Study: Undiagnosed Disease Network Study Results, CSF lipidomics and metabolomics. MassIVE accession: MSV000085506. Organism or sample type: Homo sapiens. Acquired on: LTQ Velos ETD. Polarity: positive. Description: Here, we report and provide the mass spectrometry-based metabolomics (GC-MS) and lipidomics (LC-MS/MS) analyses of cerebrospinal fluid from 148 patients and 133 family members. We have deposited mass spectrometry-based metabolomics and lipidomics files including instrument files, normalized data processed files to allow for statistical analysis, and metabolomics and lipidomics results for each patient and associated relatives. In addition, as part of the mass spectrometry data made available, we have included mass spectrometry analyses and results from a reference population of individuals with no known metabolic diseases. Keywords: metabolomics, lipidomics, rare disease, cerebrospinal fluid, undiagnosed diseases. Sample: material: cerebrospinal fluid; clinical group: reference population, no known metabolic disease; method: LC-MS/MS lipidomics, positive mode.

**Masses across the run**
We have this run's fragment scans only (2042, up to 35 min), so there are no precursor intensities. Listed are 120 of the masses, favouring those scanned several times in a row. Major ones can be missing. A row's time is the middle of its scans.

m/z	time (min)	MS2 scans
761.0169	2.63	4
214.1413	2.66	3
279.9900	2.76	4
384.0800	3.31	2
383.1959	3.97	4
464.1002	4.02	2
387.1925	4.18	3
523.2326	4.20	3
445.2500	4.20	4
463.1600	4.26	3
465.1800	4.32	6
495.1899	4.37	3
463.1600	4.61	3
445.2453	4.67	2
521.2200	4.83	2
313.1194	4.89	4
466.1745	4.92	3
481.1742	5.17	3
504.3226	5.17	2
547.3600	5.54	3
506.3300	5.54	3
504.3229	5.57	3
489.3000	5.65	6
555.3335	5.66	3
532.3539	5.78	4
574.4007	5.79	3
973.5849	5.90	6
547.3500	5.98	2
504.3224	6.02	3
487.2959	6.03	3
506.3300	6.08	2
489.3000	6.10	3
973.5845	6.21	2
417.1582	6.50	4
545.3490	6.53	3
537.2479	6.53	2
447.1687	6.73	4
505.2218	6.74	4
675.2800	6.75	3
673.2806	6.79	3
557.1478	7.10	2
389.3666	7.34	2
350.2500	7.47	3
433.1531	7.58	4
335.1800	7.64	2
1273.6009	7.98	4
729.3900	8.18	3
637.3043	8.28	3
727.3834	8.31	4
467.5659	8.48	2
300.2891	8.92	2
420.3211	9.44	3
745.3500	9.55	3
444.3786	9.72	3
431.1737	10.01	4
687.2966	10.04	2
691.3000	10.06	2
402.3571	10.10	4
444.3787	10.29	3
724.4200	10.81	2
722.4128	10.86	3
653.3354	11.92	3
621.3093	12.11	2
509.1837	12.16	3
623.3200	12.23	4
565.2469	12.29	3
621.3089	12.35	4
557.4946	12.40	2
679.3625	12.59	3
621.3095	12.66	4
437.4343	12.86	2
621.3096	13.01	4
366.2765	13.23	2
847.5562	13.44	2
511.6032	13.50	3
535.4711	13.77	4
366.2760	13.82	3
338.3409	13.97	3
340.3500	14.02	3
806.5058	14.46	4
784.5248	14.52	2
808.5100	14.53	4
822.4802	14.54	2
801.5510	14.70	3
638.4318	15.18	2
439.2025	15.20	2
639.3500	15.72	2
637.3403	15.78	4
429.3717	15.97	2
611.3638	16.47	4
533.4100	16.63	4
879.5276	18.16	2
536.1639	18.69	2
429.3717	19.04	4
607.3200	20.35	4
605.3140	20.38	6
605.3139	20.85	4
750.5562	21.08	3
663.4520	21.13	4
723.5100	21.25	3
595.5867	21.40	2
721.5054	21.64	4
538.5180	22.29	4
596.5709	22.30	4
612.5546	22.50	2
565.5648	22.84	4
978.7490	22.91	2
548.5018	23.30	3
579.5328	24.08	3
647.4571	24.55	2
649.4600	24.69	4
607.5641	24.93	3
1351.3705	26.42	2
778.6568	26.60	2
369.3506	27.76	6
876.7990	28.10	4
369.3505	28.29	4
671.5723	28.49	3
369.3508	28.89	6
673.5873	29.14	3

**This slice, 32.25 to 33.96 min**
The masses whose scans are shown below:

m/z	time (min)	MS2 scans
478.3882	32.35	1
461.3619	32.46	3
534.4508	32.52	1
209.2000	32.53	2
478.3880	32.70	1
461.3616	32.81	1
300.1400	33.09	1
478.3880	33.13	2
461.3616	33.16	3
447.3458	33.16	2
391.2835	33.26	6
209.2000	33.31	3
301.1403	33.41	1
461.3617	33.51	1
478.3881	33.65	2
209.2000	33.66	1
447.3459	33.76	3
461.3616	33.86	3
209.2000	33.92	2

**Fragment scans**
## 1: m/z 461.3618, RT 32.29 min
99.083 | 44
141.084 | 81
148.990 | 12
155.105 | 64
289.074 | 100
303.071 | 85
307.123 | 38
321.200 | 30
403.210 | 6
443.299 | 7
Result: Best ion formula, uncertain: C29H49O4+. This ion alone may not settle the call. Some main peaks are unassigned, so the spectrum may be mixed.

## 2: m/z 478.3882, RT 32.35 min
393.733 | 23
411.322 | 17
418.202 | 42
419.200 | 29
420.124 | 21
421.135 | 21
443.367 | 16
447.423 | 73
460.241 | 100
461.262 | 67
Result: Best ion formula, uncertain: C29H52NO4+. Some main peaks are unassigned, so the spectrum may be mixed.

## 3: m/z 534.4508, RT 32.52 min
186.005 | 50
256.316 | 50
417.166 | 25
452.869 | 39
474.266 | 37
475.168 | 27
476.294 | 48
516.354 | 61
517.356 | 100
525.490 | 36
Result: Best ion formula, uncertain: C33H60NO4+. A better scan would help confirm this. Some main peaks are unassigned, so the spectrum may be mixed.

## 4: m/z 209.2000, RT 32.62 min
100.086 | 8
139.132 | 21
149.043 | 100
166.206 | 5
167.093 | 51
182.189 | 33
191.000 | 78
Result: Reads as siloxane background ion. A better scan would help confirm this.

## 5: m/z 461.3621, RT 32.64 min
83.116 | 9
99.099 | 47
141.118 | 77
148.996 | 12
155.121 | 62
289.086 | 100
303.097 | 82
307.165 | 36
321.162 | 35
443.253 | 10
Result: Best ion formula, uncertain: C29H49O4+. A better scan would help confirm this. Some main peaks are unassigned, so the spectrum may be mixed.

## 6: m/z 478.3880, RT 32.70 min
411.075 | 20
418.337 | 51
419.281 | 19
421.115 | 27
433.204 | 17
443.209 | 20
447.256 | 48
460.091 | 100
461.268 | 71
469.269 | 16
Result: Best ion formula, uncertain: C29H52NO4+. Some main peaks are unassigned, so the spectrum may be mixed.

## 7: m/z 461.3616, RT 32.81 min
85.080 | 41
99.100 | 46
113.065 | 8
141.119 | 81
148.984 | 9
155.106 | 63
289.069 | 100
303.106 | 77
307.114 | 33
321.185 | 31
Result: Best ion formula, uncertain: C29H49O4+. A better scan would help confirm this. Some main peaks are unassigned, so the spectrum may be mixed.

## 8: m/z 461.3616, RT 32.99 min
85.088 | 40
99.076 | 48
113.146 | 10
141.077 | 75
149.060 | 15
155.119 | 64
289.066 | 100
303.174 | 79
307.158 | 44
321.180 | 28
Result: Best ion formula, uncertain: C29H49O4+. A better scan would help confirm this. Some main peaks are unassigned, so the spectrum may be mixed.

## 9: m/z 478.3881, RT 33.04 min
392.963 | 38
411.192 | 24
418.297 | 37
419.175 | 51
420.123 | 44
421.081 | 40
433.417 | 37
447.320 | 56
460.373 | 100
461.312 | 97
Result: Best ion formula, uncertain: C29H52NO4+. Some main peaks are unassigned, so the spectrum may be mixed.

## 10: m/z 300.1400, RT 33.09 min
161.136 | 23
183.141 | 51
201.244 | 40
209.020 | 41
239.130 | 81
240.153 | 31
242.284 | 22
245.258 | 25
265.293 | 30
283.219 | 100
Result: Best ion formula, uncertain: C10H18N7O4+.

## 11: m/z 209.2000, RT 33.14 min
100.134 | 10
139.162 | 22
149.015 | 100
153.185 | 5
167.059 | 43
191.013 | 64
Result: Best ion formula, uncertain: C13H25N2+. A better scan would help confirm this. Some main peaks are unassigned, so the spectrum may be mixed.

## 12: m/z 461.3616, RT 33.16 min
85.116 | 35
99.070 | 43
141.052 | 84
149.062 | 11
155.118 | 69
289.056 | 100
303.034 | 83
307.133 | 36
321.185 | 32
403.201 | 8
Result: Best ion formula, uncertain: C29H49O4+. This ion alone may not settle the call. Some main peaks are unassigned, so the spectrum may be mixed.

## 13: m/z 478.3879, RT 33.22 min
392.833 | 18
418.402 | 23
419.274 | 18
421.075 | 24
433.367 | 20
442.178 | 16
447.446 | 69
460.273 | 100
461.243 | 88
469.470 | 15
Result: Best ion formula, uncertain: C29H52NO4+. Some main peaks are unassigned, so the spectrum may be mixed.

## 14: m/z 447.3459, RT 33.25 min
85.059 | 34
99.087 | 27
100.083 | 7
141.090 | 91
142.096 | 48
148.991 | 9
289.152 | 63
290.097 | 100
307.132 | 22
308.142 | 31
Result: Best ion formula, uncertain: C28H47O4+. Some main peaks are unassigned, so the spectrum may be mixed.

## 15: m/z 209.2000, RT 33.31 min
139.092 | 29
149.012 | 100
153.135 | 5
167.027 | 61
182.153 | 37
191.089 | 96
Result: Best ion formula, uncertain: C13H25N2+. A better scan would help confirm this. Some main peaks are unassigned, so the spectrum may be mixed.

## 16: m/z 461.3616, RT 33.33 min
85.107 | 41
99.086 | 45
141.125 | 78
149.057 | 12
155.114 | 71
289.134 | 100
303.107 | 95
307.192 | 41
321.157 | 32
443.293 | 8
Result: Best ion formula, uncertain: C29H49O4+. This ion alone may not settle the call. Some main peaks are unassigned, so the spectrum may be mixed.

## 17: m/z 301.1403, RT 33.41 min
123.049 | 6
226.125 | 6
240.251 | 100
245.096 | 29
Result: Composition C16H22NaO4+; not identified further. A better scan would help confirm this.

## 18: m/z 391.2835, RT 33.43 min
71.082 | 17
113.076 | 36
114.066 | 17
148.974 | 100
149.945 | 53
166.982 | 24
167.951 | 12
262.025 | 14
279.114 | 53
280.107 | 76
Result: Best ion formula, uncertain: C24H39O4+. A better scan would help confirm this. Some main peaks are unassigned, so the spectrum may be mixed.

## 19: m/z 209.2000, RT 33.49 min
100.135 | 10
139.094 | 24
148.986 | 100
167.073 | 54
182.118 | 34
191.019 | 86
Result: Best ion formula, uncertain: C13H25N2+. A better scan would help confirm this. Some main peaks are unassigned, so the spectrum may be mixed.

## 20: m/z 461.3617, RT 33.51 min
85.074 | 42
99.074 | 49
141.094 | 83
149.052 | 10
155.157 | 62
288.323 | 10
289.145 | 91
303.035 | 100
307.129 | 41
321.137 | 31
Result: Best ion formula, uncertain: C29H49O4+. This ion alone may not settle the call. Some main peaks are unassigned, so the spectrum may be mixed.

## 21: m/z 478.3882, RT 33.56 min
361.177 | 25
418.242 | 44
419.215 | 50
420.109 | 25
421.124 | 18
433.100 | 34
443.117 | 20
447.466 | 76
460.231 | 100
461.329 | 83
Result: Best ion formula, uncertain: C29H52NO4+. A better scan would help confirm this. Some main peaks are unassigned, so the spectrum may be mixed.

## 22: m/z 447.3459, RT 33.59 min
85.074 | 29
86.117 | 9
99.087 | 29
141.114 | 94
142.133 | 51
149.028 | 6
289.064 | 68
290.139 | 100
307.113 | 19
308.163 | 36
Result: Best ion formula, uncertain: C28H47O4+. A better scan would help confirm this. Some main peaks are unassigned, so the spectrum may be mixed.

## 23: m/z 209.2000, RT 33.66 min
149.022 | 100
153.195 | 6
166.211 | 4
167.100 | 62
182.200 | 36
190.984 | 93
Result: Reads as siloxane background ion. A better scan would help confirm this.

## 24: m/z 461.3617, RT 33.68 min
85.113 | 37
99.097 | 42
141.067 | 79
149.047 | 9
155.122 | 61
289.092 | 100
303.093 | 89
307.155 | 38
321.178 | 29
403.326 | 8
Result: Best ion formula, uncertain: C29H49O4+. This ion alone may not settle the call. Some main peaks are unassigned, so the spectrum may be mixed.

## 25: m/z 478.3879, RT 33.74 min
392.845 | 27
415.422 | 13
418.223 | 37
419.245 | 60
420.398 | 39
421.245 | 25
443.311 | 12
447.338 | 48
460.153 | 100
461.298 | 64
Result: Best ion formula, uncertain: C29H52NO4+. Some main peaks are unassigned, so the spectrum may be mixed.

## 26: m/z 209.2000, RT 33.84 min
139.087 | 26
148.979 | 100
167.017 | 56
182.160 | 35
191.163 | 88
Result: Reads as siloxane background ion. A better scan would help confirm this.

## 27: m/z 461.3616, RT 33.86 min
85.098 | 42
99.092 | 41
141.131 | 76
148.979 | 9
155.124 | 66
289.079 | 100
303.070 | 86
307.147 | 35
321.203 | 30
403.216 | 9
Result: Best ion formula, uncertain: C29H49O4+. This ion alone may not settle the call. Some main peaks are unassigned, so the spectrum may be mixed.

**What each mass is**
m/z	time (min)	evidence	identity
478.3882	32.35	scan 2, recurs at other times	tentatively C29H52NO4+ (the spectrum may be mixed) (perhaps background, or a peak's tail)
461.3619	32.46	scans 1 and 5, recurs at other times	tentatively C29H49O4+ (the spectrum may be mixed) (perhaps background, or a peak's tail)
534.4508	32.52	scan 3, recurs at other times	tentatively C33H60NO4+ (the spectrum may be mixed) (perhaps background, or a peak's tail)
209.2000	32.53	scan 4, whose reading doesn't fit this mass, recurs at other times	unknown (perhaps background, or a peak's tail)
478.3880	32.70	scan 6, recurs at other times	tentatively C29H52NO4+ (the spectrum may be mixed) (perhaps background, or a peak's tail)
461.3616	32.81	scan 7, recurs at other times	tentatively C29H49O4+ (the spectrum may be mixed) (perhaps background, or a peak's tail)
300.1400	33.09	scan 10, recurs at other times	tentatively C10H18N7O4+ (perhaps background, or a peak's tail)
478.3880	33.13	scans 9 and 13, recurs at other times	tentatively C29H52NO4+ (the spectrum may be mixed) (perhaps background, or a peak's tail)
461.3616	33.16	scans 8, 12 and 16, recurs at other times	tentatively C29H49O4+ (the spectrum may be mixed) (perhaps background, or a peak's tail)
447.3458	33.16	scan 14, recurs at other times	tentatively C28H47O4+ (the spectrum may be mixed) (perhaps background, or a peak's tail)
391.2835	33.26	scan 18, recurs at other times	tentatively C24H39O4+ (the spectrum may be mixed) (perhaps background, or a peak's tail)
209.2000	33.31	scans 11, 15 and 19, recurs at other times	tentatively C13H25N2+ (the spectrum may be mixed) (perhaps background, or a peak's tail)
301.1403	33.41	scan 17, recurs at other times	probably C16H22NaO4+ (perhaps background, or a peak's tail)
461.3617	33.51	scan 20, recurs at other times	tentatively C29H49O4+ (the spectrum may be mixed) (perhaps background, or a peak's tail)
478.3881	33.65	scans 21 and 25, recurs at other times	tentatively C29H52NO4+ (the spectrum may be mixed) (perhaps background, or a peak's tail)
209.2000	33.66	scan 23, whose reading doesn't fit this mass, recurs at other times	unknown (perhaps background, or a peak's tail)
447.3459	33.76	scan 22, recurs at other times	tentatively C28H47O4+ (the spectrum may be mixed) (perhaps background, or a peak's tail)
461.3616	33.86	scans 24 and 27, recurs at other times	tentatively C29H49O4+ (the spectrum may be mixed) (perhaps background, or a peak's tail)
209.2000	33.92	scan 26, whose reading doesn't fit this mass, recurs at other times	unknown (perhaps background, or a peak's tail)